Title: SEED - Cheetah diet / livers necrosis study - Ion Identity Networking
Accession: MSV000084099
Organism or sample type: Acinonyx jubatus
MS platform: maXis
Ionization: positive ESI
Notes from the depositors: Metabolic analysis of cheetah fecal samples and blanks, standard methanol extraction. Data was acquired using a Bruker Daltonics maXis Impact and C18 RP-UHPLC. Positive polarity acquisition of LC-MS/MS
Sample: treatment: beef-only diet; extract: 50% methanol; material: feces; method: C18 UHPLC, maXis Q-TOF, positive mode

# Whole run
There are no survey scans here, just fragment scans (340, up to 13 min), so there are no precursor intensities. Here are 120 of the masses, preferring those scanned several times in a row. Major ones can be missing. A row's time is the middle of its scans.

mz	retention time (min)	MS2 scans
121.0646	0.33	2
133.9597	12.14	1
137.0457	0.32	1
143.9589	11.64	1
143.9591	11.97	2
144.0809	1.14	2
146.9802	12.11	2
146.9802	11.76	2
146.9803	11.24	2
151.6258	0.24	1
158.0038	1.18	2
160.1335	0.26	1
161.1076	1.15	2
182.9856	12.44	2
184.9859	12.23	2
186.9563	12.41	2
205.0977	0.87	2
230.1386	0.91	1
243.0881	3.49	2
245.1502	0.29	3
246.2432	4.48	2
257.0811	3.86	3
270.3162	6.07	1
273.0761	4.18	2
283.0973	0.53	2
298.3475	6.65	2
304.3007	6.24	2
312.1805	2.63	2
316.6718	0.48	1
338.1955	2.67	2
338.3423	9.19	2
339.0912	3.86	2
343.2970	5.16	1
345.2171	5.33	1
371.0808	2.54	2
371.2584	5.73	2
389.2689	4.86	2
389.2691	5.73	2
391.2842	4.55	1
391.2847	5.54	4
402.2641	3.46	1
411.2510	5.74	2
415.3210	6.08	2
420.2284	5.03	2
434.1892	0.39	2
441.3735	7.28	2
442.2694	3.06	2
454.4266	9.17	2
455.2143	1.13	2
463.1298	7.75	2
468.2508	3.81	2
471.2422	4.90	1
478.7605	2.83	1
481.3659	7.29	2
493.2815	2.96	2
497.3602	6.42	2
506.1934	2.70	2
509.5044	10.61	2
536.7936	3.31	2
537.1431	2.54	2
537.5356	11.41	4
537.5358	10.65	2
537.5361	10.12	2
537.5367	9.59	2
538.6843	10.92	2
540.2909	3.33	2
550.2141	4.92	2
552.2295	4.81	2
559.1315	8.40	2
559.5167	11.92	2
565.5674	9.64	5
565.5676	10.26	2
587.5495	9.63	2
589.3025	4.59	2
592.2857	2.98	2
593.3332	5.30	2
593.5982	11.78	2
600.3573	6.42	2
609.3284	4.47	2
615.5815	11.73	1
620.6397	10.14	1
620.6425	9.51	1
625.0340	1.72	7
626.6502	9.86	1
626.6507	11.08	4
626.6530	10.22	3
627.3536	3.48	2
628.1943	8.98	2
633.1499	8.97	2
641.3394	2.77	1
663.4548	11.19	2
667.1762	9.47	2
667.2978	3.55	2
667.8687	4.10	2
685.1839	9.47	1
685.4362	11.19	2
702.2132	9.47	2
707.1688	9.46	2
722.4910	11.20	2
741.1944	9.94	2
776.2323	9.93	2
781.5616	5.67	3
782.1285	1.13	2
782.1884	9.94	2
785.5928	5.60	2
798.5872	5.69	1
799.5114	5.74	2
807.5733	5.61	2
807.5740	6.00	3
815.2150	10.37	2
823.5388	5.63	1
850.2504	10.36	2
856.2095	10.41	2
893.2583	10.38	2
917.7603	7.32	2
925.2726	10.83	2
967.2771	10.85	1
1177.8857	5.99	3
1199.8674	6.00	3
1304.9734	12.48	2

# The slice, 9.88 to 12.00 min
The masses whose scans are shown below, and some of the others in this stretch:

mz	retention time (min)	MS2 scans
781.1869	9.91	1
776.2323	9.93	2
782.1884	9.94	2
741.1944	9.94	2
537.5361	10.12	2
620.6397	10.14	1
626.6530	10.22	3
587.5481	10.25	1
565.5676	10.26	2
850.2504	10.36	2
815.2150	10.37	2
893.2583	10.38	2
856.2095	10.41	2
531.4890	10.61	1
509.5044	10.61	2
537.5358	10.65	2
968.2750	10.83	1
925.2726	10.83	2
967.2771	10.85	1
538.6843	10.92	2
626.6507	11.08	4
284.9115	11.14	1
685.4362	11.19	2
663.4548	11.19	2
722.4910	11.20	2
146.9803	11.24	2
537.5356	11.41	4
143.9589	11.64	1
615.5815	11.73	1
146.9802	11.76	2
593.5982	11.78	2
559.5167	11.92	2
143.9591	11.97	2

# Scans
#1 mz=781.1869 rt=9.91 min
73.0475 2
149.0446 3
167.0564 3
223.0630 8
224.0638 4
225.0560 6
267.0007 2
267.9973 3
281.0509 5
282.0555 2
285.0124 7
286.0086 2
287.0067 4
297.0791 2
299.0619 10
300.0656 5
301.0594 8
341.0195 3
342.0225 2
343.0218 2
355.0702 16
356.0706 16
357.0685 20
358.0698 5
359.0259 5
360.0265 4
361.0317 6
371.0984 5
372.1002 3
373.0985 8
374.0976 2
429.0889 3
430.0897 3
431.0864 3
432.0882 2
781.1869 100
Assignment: By mass alone: 167.0564 C6H7N4O2+, 149.0446 C5H9O5+.

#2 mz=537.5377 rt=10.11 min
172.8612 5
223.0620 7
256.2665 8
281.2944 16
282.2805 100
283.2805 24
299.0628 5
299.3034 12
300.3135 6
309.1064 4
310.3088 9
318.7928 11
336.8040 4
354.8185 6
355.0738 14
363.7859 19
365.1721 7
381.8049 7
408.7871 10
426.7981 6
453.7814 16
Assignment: The ion is C34H69N2O2+.

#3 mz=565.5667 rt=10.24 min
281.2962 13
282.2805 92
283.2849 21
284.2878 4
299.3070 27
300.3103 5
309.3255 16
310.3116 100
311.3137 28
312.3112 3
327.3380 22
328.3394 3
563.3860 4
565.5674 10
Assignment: Tentative composition C36H73N2O2+. The call may need more than this one scan.

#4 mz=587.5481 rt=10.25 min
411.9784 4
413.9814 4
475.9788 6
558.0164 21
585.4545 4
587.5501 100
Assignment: The ion is C36H72N2NaO2+. This ion alone may not settle the call.

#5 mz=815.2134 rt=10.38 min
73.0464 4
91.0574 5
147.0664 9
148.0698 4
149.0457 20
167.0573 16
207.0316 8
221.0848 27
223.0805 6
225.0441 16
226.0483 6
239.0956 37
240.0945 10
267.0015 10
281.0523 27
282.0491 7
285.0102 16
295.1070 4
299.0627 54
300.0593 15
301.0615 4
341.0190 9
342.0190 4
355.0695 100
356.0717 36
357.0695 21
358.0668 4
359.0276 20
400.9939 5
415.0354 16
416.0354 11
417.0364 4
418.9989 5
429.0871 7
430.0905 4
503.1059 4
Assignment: By mass alone: 149.0457 C6H5N4O+, 147.0664 C7H7N4+.

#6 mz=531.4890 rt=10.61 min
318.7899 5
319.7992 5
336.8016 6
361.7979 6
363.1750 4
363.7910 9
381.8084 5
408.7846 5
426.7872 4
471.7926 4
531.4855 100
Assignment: The ion is C32H64N2NaO2+. This ion alone may not settle the call.

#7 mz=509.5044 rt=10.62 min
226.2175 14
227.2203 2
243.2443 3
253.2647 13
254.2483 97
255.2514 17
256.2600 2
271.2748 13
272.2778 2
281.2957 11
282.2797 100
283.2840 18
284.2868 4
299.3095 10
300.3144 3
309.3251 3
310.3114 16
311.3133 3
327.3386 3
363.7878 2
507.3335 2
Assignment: [M+H]+ of C32H64N2O2; a weak lead is N-[2-(tetradecanoylamino)ethyl]hexadecanamide, CCCCCCCCCCCCCCCC(=O)NCCNC(=O)CCCCCCCCCCCCC or something close to it. (p = 0.50). Likely class: Fatty Acyls.
Fragment ions: m/z 310.3114 C20H40NO+; m/z 282.2797 C18H36NO+; m/z 281.2957 C18H37N2+; m/z 271.2748 C16H35N2O+; m/z 254.2483 C16H32NO+; m/z 253.2647 C16H33N2+; m/z 226.2175 C14H28NO+

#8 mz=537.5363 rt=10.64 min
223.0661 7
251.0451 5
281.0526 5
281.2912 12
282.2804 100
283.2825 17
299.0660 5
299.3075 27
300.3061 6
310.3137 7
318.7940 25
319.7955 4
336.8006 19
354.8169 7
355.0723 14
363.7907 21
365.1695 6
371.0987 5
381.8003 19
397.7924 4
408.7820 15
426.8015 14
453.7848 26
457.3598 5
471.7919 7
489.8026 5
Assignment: The ion is C34H69N2O2+. Much of the strong signal is not assigned to this ion.

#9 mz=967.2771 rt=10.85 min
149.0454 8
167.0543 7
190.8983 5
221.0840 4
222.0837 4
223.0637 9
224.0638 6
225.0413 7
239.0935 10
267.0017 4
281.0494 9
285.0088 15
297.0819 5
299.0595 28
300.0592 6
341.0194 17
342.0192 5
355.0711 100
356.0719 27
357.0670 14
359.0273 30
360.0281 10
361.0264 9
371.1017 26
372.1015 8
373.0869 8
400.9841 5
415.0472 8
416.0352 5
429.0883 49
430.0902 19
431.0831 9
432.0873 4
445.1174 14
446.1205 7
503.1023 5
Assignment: Likely siloxane background ion. (p = 0.95)

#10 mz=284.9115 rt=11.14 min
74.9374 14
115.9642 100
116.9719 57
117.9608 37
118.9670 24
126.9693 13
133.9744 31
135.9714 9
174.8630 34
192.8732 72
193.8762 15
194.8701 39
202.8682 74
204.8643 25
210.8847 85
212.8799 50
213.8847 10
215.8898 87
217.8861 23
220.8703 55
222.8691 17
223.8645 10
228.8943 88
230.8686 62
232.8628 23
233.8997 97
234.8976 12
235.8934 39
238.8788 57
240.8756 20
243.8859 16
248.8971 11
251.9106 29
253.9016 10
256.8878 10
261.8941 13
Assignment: Likely inorganic or metal-containing ion. (p = 0.80)

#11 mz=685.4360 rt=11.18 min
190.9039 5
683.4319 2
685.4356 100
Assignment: The ion is C42H63NaO4P+. This ion alone may not settle the call.

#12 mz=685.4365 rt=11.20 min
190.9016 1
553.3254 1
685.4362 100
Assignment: Tentative composition C42H63NaO4P+. This ion alone may not settle the call.

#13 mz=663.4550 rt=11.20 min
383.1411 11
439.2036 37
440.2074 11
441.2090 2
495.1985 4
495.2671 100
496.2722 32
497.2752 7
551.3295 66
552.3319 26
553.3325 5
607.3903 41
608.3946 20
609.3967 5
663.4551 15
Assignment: Putatively Tris(2,4-di-tert-butylphenyl)phosphate (C42H63O4P, [M+H]+): CC(C)(C)c1cc(C(C)(C)C)ccc1OP(=O)(Oc1ccc(C(C)(C)C)cc1C(C)(C)C)Oc1ccc(C(C)(C)C)cc1C(C)(C)C. (Organic phosphoric acids and derivatives).
Fragment ions: m/z 663.4551 C42H64O4P+ (precursor); m/z 607.3903 C38H56O4P+ (loss of C4H8); m/z 551.3295 C34H48O4P+; m/z 495.2671 C30H40O4P+; m/z 439.2036 C26H32O4P+; m/z 383.1411 C22H24O4P+

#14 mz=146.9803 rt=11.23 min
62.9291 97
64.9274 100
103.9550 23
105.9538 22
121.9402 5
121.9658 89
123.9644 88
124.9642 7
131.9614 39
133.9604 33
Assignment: Likely inorganic or metal-containing ion. (p = 0.80)

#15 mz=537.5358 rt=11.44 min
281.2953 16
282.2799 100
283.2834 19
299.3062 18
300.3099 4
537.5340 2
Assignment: [M+H]+ of C34H68N2O2; a weak lead is N-[2-(hexadecanoylamino)ethyl]hexadecanamide, CCCCCCCCCCCCCCCC(=O)NCCNC(=O)CCCCCCCCCCCCCCC or something close to it. (p = 0.68). Likely class: Fatty Acyls.
Fragment ions: m/z 537.5340 C34H69N2O2+ (precursor); m/z 299.3062 C18H39N2O+; m/z 282.2799 C18H36NO+; m/z 281.2953 C18H37N2+

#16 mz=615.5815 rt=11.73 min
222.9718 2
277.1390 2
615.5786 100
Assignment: The ion is C38H76N2NaO2+. This ion alone may not settle the call.

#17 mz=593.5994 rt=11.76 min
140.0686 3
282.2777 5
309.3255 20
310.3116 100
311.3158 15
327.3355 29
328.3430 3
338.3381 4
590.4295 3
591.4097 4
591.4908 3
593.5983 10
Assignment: Likely CCCCCCCCCCCCCCCCCC(=O)NCCNC(=O)CCCCCCCCCCCCCCCCC or a close isomer (C38H76N2O2, [M+H]+). (p = 0.75). Likely class: Fatty Acyls.
Fragment ions: m/z 593.5983 C38H77N2O2+ (precursor); m/z 327.3355 C20H43N2O+; m/z 310.3116 C20H40NO+; m/z 309.3255 C20H41N2+

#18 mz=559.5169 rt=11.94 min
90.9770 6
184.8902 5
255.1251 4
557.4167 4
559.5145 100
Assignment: Likely inorganic or metal-containing ion. A better scan would help confirm this. (p = 0.78)

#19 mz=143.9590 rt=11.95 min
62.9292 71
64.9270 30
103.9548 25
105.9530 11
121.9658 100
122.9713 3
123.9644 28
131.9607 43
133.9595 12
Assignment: Likely inorganic or metal-containing ion. (p = 0.80)

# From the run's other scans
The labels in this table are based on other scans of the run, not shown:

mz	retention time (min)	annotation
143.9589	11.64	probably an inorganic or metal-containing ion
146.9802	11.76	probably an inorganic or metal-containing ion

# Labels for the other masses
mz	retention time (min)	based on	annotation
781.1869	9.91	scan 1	unknown
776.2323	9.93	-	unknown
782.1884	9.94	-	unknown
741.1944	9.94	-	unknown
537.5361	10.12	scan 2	probably C34H69N2O2+
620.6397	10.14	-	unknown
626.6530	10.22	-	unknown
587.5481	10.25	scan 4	probably C36H72N2NaO2+
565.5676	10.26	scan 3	tentatively C36H73N2O2+
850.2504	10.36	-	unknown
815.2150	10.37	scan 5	unknown
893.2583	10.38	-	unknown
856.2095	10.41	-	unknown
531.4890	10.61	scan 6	probably C32H64N2NaO2+
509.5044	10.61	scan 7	tentatively N-[2-(tetradecanoylamino)ethyl]hexadecanamide or an isomer, C32H64N2O2 [M+H]+, usually a lab contaminant
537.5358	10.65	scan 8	probably C34H69N2O2+ (the spectrum may be mixed)
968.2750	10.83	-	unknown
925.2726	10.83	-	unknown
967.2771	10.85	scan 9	probably a siloxane background ion
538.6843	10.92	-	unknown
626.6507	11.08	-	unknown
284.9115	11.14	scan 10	probably an inorganic or metal-containing ion
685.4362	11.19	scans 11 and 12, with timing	probably [M+Na]+ of the molecule that gives 663.4548 (putatively Tris(2,4-di-tert-butylphenyl)phosphate), usually a lab contaminant
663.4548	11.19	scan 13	putatively Tris(2,4-di-tert-butylphenyl)phosphate, C42H63O4P [M+H]+, usually a lab contaminant
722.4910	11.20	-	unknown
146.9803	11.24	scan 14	probably an inorganic or metal-containing ion
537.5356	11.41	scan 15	tentatively N-[2-(hexadecanoylamino)ethyl]hexadecanamide or an isomer, C34H68N2O2 [M+H]+, usually a lab contaminant
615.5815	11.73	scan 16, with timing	probably [M+Na]+ of the molecule that gives 593.5982 (C38H76N2O2), usually a lab contaminant
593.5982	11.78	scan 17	likely CCCCCCCCCCCCCCCCCC(=O)NCCNC(=O)CCCCCCCCCCCCCCCCC or an isomer, C38H76N2O2 [M+H]+, usually a lab contaminant
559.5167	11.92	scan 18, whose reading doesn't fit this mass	unknown
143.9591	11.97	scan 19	probably an inorganic or metal-containing ion

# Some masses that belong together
- At 11.19 min, 2 masses probably come from one molecule, putatively Tris(2,4-di-tert-butylphenyl)phosphate (C42H63O4P), usually a lab contaminant: 663.4548 [M+H]+ and 685.4362 [M+Na]+.
- At 11.78 min, 2 masses probably come from one molecule, likely CCCCCCCCCCCCCCCCCC(=O)NCCNC(=O)CCCCCCCCCCCCCCCCC or an isomer (C38H76N2O2), usually a lab contaminant: 593.5982 [M+H]+ and 615.5815 [M+Na]+.